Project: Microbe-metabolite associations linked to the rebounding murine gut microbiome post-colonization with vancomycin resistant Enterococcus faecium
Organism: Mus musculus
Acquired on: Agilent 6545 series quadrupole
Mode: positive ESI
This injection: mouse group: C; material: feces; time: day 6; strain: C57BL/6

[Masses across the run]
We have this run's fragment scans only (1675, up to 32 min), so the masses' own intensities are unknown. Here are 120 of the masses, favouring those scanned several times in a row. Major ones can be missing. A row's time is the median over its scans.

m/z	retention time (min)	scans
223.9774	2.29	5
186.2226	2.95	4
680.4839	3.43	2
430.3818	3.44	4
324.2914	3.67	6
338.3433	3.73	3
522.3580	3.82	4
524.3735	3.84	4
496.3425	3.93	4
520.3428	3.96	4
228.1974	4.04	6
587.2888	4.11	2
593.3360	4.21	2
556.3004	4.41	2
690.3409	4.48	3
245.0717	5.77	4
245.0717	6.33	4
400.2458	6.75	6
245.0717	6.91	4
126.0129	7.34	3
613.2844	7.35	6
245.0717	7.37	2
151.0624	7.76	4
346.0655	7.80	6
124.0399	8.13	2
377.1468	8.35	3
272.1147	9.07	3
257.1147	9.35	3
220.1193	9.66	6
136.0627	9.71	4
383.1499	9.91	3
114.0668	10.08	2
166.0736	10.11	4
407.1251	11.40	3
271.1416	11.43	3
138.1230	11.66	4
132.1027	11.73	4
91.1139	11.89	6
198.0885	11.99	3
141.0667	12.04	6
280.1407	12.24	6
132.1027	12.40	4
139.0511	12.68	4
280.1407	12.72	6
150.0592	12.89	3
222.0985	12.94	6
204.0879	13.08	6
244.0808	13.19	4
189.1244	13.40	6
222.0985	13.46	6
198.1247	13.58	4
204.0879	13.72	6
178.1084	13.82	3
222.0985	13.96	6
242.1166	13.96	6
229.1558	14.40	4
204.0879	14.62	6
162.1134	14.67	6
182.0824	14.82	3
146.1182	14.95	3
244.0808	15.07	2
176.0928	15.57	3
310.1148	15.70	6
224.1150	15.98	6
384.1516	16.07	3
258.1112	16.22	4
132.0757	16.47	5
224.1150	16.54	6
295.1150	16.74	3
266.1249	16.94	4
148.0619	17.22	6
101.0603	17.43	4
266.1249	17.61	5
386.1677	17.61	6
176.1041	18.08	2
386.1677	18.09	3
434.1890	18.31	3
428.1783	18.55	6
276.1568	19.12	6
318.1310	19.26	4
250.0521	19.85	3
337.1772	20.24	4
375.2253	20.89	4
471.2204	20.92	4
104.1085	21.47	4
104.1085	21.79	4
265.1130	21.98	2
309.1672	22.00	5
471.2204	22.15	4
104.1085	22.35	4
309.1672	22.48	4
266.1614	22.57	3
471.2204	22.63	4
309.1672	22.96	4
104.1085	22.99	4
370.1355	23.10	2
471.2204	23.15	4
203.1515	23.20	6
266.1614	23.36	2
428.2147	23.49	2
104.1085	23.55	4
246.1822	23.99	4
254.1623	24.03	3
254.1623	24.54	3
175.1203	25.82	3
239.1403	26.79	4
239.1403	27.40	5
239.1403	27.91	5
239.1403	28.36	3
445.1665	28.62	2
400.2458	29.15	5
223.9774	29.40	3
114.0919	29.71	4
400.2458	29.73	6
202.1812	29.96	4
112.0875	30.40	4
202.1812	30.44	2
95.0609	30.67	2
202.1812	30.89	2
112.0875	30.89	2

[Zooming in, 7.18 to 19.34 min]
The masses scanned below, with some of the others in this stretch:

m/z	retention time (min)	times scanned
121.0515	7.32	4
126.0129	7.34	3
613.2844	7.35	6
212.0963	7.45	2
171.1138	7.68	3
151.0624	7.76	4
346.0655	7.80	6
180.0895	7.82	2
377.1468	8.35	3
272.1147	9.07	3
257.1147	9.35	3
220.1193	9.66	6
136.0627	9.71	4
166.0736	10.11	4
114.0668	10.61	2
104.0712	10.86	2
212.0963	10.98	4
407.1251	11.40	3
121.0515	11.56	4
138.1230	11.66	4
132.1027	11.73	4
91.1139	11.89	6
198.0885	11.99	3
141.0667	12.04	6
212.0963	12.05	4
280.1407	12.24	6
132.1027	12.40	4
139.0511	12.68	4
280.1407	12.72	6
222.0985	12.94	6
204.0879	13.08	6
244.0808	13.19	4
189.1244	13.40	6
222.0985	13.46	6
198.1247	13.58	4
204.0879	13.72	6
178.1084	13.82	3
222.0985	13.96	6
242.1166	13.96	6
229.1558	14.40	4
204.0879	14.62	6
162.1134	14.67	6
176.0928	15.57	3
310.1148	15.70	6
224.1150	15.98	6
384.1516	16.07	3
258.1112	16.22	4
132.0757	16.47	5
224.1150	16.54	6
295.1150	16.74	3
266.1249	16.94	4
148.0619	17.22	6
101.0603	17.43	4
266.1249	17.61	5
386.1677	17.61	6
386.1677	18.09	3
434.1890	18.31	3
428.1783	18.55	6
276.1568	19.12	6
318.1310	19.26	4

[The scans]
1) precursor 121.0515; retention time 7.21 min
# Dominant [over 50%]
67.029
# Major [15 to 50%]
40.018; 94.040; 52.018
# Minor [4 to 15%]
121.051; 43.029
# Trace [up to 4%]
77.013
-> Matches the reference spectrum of Purine. Formula C5H4N4, ion [M+H]+, structure c1ncc2nc[nH]c2n1. Belongs to Imidazopyrimidines.

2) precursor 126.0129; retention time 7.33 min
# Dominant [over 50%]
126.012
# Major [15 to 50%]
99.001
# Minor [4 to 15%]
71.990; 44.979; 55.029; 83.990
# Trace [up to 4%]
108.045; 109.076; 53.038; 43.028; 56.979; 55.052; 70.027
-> The ion is C4H4N3S+.

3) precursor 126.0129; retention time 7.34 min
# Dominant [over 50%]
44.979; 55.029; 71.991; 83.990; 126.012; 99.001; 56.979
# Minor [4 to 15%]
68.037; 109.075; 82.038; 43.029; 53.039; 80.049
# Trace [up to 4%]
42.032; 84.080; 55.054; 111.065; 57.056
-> Likely formula C4H3N3S ([M+H]+, ion C4H4N3S+).
Possible structures for C4H3N3S [M+H]+ (probability):
  7% 2-amino-1,3-thiazole-4-carbonitrile, N#Cc1csc(N)n1
  4% 2-amino-1,3-thiazole-5-carbonitrile, N#Cc1cnc(N)s1
  89% other

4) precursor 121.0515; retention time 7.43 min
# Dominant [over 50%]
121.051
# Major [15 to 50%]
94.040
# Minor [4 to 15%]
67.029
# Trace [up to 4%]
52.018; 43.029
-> C5H4N4, seen as [M+H]+. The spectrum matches Purine, c1ncc2nc[nH]c2n1 (MSI level 2).

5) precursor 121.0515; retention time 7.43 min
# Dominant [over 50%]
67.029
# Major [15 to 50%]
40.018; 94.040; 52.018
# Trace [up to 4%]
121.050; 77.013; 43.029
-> Putatively Purine (C5H4N4, [M+H]+): c1ncc2nc[nH]c2n1. Compound class: Organoheterocyclic compounds > Imidazopyrimidines.

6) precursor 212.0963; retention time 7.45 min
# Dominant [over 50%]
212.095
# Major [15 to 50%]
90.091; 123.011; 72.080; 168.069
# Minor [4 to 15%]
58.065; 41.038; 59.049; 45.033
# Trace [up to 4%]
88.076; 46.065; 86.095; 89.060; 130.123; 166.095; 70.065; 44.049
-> The ion is C7H18NO4S+.

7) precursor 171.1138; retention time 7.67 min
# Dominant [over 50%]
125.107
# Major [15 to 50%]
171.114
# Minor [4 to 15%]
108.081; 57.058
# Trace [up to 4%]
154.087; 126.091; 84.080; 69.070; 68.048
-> Likely formula C8H14N2O2 ([M+H]+, ion C8H15N2O2+). Likely class: Carboxylic acids and derivatives.

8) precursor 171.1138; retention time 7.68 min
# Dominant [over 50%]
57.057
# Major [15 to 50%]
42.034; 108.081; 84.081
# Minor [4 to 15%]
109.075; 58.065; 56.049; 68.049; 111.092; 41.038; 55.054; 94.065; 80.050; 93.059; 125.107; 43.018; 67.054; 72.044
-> Likely formula C8H14N2O2 ([M+H]+, ion C8H15N2O2+).

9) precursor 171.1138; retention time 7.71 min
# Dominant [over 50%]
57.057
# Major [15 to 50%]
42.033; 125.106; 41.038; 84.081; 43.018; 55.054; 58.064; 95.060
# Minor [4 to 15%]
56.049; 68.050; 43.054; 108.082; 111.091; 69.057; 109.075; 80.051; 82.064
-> Likely formula C8H14N2O2 ([M+H]+, ion C8H15N2O2+).

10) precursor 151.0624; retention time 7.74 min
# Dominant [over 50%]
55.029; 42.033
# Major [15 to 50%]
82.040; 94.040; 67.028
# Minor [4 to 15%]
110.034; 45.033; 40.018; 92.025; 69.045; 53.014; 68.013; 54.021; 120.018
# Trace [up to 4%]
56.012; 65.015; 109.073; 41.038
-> Likely formula C6H6N4O ([M+H]+, ion C6H7N4O+). Likely class: Imidazopyrimidines.
Possible structures for C6H6N4O [M+H]+ (probability):
  34% 1-Methylhypoxanthine, Cn1cnc2nc[nH]c2c1=O
  5% 6-methoxy-9H-purine, COc1ncnc2[nH]cnc12
  3% 5-(1,3-diazet-2-yl)-3-methylimidazol-4-ol, Cn1cnc(C2=NC=N2)c1O
  58% other

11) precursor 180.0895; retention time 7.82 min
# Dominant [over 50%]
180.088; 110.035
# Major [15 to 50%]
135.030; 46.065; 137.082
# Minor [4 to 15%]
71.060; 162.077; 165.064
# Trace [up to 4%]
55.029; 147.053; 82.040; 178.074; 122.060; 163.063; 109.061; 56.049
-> Likely formula C7H9N5O ([M+H]+, ion C7H10N5O+). Likely class: Imidazopyrimidines.
Possible structures for C7H9N5O [M+H]+ (probability):
  57% CN(C)c1nc2nc[nH]c2c(=O)[nH]1
  43% other

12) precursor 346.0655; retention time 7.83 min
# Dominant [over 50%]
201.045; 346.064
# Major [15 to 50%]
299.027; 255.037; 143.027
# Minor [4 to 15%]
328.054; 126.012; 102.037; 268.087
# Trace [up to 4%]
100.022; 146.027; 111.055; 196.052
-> Likely formula C11H15N5O4S2 ([M+H]+, ion C11H16N5O4S2+).

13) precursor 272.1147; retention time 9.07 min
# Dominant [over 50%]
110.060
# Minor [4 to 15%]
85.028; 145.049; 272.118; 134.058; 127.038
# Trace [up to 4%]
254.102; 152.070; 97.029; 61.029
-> Fragments: 145.049 C6H9O4+, 110.060 C6H8NO+, 85.028 C4H5O2+. Likely formula C12H17NO6 ([M+H]+, ion C12H18NO6+).
Possible structures for C12H17NO6 [M+H]+ (probability):
  13% P-aminophenyl-alpha-galactopyranoside, Nc1ccc(OC2OC(CO)C(O)C(O)C2O)cc1
  87% other

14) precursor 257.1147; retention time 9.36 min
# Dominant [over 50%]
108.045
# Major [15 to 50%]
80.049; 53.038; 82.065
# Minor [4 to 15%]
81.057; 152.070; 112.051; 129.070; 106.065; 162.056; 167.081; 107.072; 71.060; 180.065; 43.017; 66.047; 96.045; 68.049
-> Fragments: 152.070 C8H10NO2+, 129.070 C10H9+, 108.045 C6H6NO+, 82.065 C5H8N+, 80.049 C5H6N+, 53.038 C4H5+. The ion is C11H17N2O5+.
Possible structures for C11H16N2O5 [M+H]+ (probability):
  48% 1-(beta-Ribofuranosyl)-1,4-dihydronicotinamide, NC(=O)C1=CN(C2OC(CO)C(O)C2O)C=CC1
  52% other

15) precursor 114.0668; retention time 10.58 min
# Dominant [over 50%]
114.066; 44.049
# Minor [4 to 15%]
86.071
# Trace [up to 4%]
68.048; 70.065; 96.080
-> Mass differences fit CO to 86.071. Fragment formulas: 86.071 C3H8N3+, 44.049 C2H6N+. [M+H]+ of C4H7N3O, probably Creatinine, CN1CC(=O)NC1=N. Likely class: Carboxylic acids and derivatives.
Possible structures for C4H7N3O [M+H]+ (probability):
  84% Creatinine, CN1CC(=O)NC1=N
  16% other

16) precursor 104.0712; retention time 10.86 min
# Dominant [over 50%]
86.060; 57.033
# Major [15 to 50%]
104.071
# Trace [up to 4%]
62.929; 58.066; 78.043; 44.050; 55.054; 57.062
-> Mass differences fit H2O to 86.060. Assigned ions: 86.060 C4H8NO+, 57.033 C3H5O+. Tentatively 3-aminoisobutanoic acid, CC(CN)C(=O)O or a related isomer (C4H9NO2, [M+H]+).
Possible structures for C4H9NO2 [M+H]+ (probability):
  39% 3-aminoisobutanoic acid, CC(CN)C(=O)O
  61% other

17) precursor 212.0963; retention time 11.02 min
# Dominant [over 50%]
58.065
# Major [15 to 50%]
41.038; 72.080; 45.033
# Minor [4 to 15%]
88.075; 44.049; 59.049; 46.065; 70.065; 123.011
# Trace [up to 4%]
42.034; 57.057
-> [M]+ of C7H18NO4S, probably C[N+](C)(CCO)CCCS(=O)(=O)[O-]. Likely class: Organic sulfonic acids and derivatives.
Possible structures for C7H17NO4S [M]+ (probability):
  81% C[N+](C)(CCO)CCCS(=O)(=O)[O-]
  19% other

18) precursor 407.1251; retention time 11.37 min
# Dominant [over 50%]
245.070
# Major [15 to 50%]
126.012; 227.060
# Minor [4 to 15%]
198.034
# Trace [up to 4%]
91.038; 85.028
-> Mass differences fit C6H10O5 to 245.070, C6H12O6 to 227.060. Tentative formulas, best first: C14H23N4O8S+, score 0.22. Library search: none.

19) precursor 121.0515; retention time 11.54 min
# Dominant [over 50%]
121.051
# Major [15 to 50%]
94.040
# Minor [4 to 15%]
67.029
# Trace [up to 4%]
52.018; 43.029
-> Mass differences fit HCN to 94.040. [M+H]+ of C5H4N4, probably Purine, c1ncc2nc[nH]c2n1.
Possible structures for C5H4N4 [M+H]+ (probability):
  86% Purine, c1ncc2nc[nH]c2n1
  14% other

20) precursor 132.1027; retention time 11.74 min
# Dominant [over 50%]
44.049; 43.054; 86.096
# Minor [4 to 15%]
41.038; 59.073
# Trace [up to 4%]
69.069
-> Mass differences fit CH2O2 to 86.096. Tentatively Isoleucine, CCC(C)C(N)C(=O)O or a related isomer (C6H13NO2, [M+H]+).

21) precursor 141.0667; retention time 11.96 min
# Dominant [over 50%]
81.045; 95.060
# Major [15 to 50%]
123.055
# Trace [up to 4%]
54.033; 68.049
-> Mass differences fit H2O to 123.055, CH2O2 to 95.060, C2H4O2 to 81.045. Fragment formulas: 123.055 C6H7N2O+, 95.060 C5H7N2+, 81.045 C4H5N2+. [M+H]+ of C6H8N2O2, probably imidazole propionate, O=C(O)CCc1c[nH]cn1.
Possible structures for C6H8N2O2 [M+H]+ (probability):
  71% imidazole propionate, O=C(O)CCc1c[nH]cn1
  29% other

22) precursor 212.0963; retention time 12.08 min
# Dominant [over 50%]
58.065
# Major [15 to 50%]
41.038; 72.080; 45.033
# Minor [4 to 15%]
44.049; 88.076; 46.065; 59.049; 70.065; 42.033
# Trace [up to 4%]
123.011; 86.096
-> [M]+ of C7H18NO4S, probably C[N+](C)(CCO)CCCS(=O)(=O)[O-].
Possible structures for C7H17NO4S [M]+ (probability):
  81% C[N+](C)(CCO)CCCS(=O)(=O)[O-]
  19% other

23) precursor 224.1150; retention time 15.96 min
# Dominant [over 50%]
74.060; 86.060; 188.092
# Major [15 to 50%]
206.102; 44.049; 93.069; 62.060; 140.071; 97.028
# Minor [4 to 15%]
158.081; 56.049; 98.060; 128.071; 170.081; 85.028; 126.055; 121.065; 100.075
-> Likely formula C8H17NO6 ([M+H]+, ion C8H18NO6+). Likely class: Organooxygen compounds.

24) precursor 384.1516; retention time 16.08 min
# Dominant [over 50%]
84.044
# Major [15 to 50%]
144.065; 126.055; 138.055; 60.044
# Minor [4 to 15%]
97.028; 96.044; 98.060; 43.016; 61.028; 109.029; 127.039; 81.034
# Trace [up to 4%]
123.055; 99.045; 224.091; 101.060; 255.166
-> [M+H]+ of C14H25NO11. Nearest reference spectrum Gal.beta.1-4GlcNAc, CC(=O)NC1C(O)OC(CO)C(OC2OC(CO)C(O)C(O)C2O)C1O; the fit is partial, so an isomer is as likely. (Organic oxygen compounds > Organooxygen compounds)

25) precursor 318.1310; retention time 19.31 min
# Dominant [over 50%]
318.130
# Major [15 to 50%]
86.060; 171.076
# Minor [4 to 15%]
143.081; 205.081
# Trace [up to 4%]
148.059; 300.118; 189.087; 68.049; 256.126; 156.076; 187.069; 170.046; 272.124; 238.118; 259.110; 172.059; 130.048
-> Likely formula C12H19N3O7 ([M+H]+, ion C12H20N3O7+).
Possible structures for C12H19N3O7 [M+H]+ (probability):
  22% O=C(O)CCC(NC(=O)CNC(=O)C1CC(O)CN1)C(=O)O (in silico)
  78% other

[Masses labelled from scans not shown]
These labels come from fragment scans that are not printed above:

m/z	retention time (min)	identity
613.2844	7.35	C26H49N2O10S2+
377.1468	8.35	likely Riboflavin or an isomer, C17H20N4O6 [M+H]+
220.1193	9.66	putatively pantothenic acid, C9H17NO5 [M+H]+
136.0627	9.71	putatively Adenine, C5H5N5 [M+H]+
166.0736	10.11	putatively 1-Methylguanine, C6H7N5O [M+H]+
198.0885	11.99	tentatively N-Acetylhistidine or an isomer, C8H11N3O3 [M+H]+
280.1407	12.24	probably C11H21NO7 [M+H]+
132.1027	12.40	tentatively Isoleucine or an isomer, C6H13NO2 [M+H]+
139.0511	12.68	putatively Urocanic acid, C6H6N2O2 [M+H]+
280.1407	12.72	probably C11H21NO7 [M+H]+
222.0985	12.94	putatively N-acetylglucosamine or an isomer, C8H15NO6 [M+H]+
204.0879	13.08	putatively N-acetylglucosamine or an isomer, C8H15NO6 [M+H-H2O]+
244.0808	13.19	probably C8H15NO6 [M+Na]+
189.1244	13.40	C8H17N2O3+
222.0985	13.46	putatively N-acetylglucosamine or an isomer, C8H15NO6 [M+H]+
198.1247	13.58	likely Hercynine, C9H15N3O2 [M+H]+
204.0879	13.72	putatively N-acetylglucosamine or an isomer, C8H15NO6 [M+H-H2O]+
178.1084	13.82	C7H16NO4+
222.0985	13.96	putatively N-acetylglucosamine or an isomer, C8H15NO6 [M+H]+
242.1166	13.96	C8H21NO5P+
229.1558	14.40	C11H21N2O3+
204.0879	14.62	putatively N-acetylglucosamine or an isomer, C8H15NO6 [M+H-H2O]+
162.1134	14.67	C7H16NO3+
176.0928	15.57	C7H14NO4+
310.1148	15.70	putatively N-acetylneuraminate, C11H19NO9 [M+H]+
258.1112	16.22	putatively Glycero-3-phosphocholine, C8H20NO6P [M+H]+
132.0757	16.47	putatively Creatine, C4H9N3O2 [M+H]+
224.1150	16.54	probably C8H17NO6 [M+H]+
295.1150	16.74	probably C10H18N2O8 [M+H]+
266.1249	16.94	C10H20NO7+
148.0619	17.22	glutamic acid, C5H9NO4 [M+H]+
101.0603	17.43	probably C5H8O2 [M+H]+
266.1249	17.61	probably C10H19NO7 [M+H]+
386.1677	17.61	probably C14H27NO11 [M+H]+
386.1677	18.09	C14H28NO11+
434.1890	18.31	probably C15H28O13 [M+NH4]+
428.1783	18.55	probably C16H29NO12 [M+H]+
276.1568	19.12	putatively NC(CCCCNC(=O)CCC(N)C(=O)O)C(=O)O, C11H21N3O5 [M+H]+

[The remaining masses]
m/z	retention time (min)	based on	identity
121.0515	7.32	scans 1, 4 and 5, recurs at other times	putatively Purine, C5H4N4 [M+H]+ (perhaps background, or a peak's tail)
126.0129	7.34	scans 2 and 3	probably C4H3N3S [M+H]+
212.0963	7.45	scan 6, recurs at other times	C7H18NO4S+ (perhaps background, or a peak's tail)
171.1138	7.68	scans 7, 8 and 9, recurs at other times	probably C8H14N2O2 [M+H]+ (perhaps background, or a peak's tail)
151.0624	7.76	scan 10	probably C6H6N4O [M+H]+
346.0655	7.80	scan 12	probably C11H15N5O4S2 [M+H]+
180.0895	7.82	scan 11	probably C7H9N5O [M+H]+
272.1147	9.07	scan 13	probably C12H17NO6 [M+H]+
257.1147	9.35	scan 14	C11H17N2O5+
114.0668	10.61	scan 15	likely Creatinine, C4H7N3O [M+H]+
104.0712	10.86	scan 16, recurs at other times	tentatively 3-aminoisobutanoic acid or an isomer, C4H9NO2 [M+H]+ (perhaps background, or a peak's tail)
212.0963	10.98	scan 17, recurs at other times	likely C[N+](C)(CCO)CCCS(=O)(=O)[O-], C7H18NO4S [M]+, usually a lab contaminant (perhaps background, or a peak's tail)
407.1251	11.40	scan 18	unlabelled
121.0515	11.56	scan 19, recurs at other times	likely Purine, C5H4N4 [M+H]+ (perhaps background, or a peak's tail)
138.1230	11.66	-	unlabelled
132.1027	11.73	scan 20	tentatively Isoleucine or an isomer, C6H13NO2 [M+H]+
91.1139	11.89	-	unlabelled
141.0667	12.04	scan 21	likely imidazole propionate, C6H8N2O2 [M+H]+
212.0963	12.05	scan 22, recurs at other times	likely C[N+](C)(CCO)CCCS(=O)(=O)[O-], C7H18NO4S [M]+, usually a lab contaminant (perhaps background, or a peak's tail)
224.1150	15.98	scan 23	probably C8H17NO6 [M+H]+
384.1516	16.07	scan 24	tentatively Gal.beta.1-4GlcNAc or an isomer, C14H25NO11 [M+H]+
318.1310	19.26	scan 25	probably C12H19N3O7 [M+H]+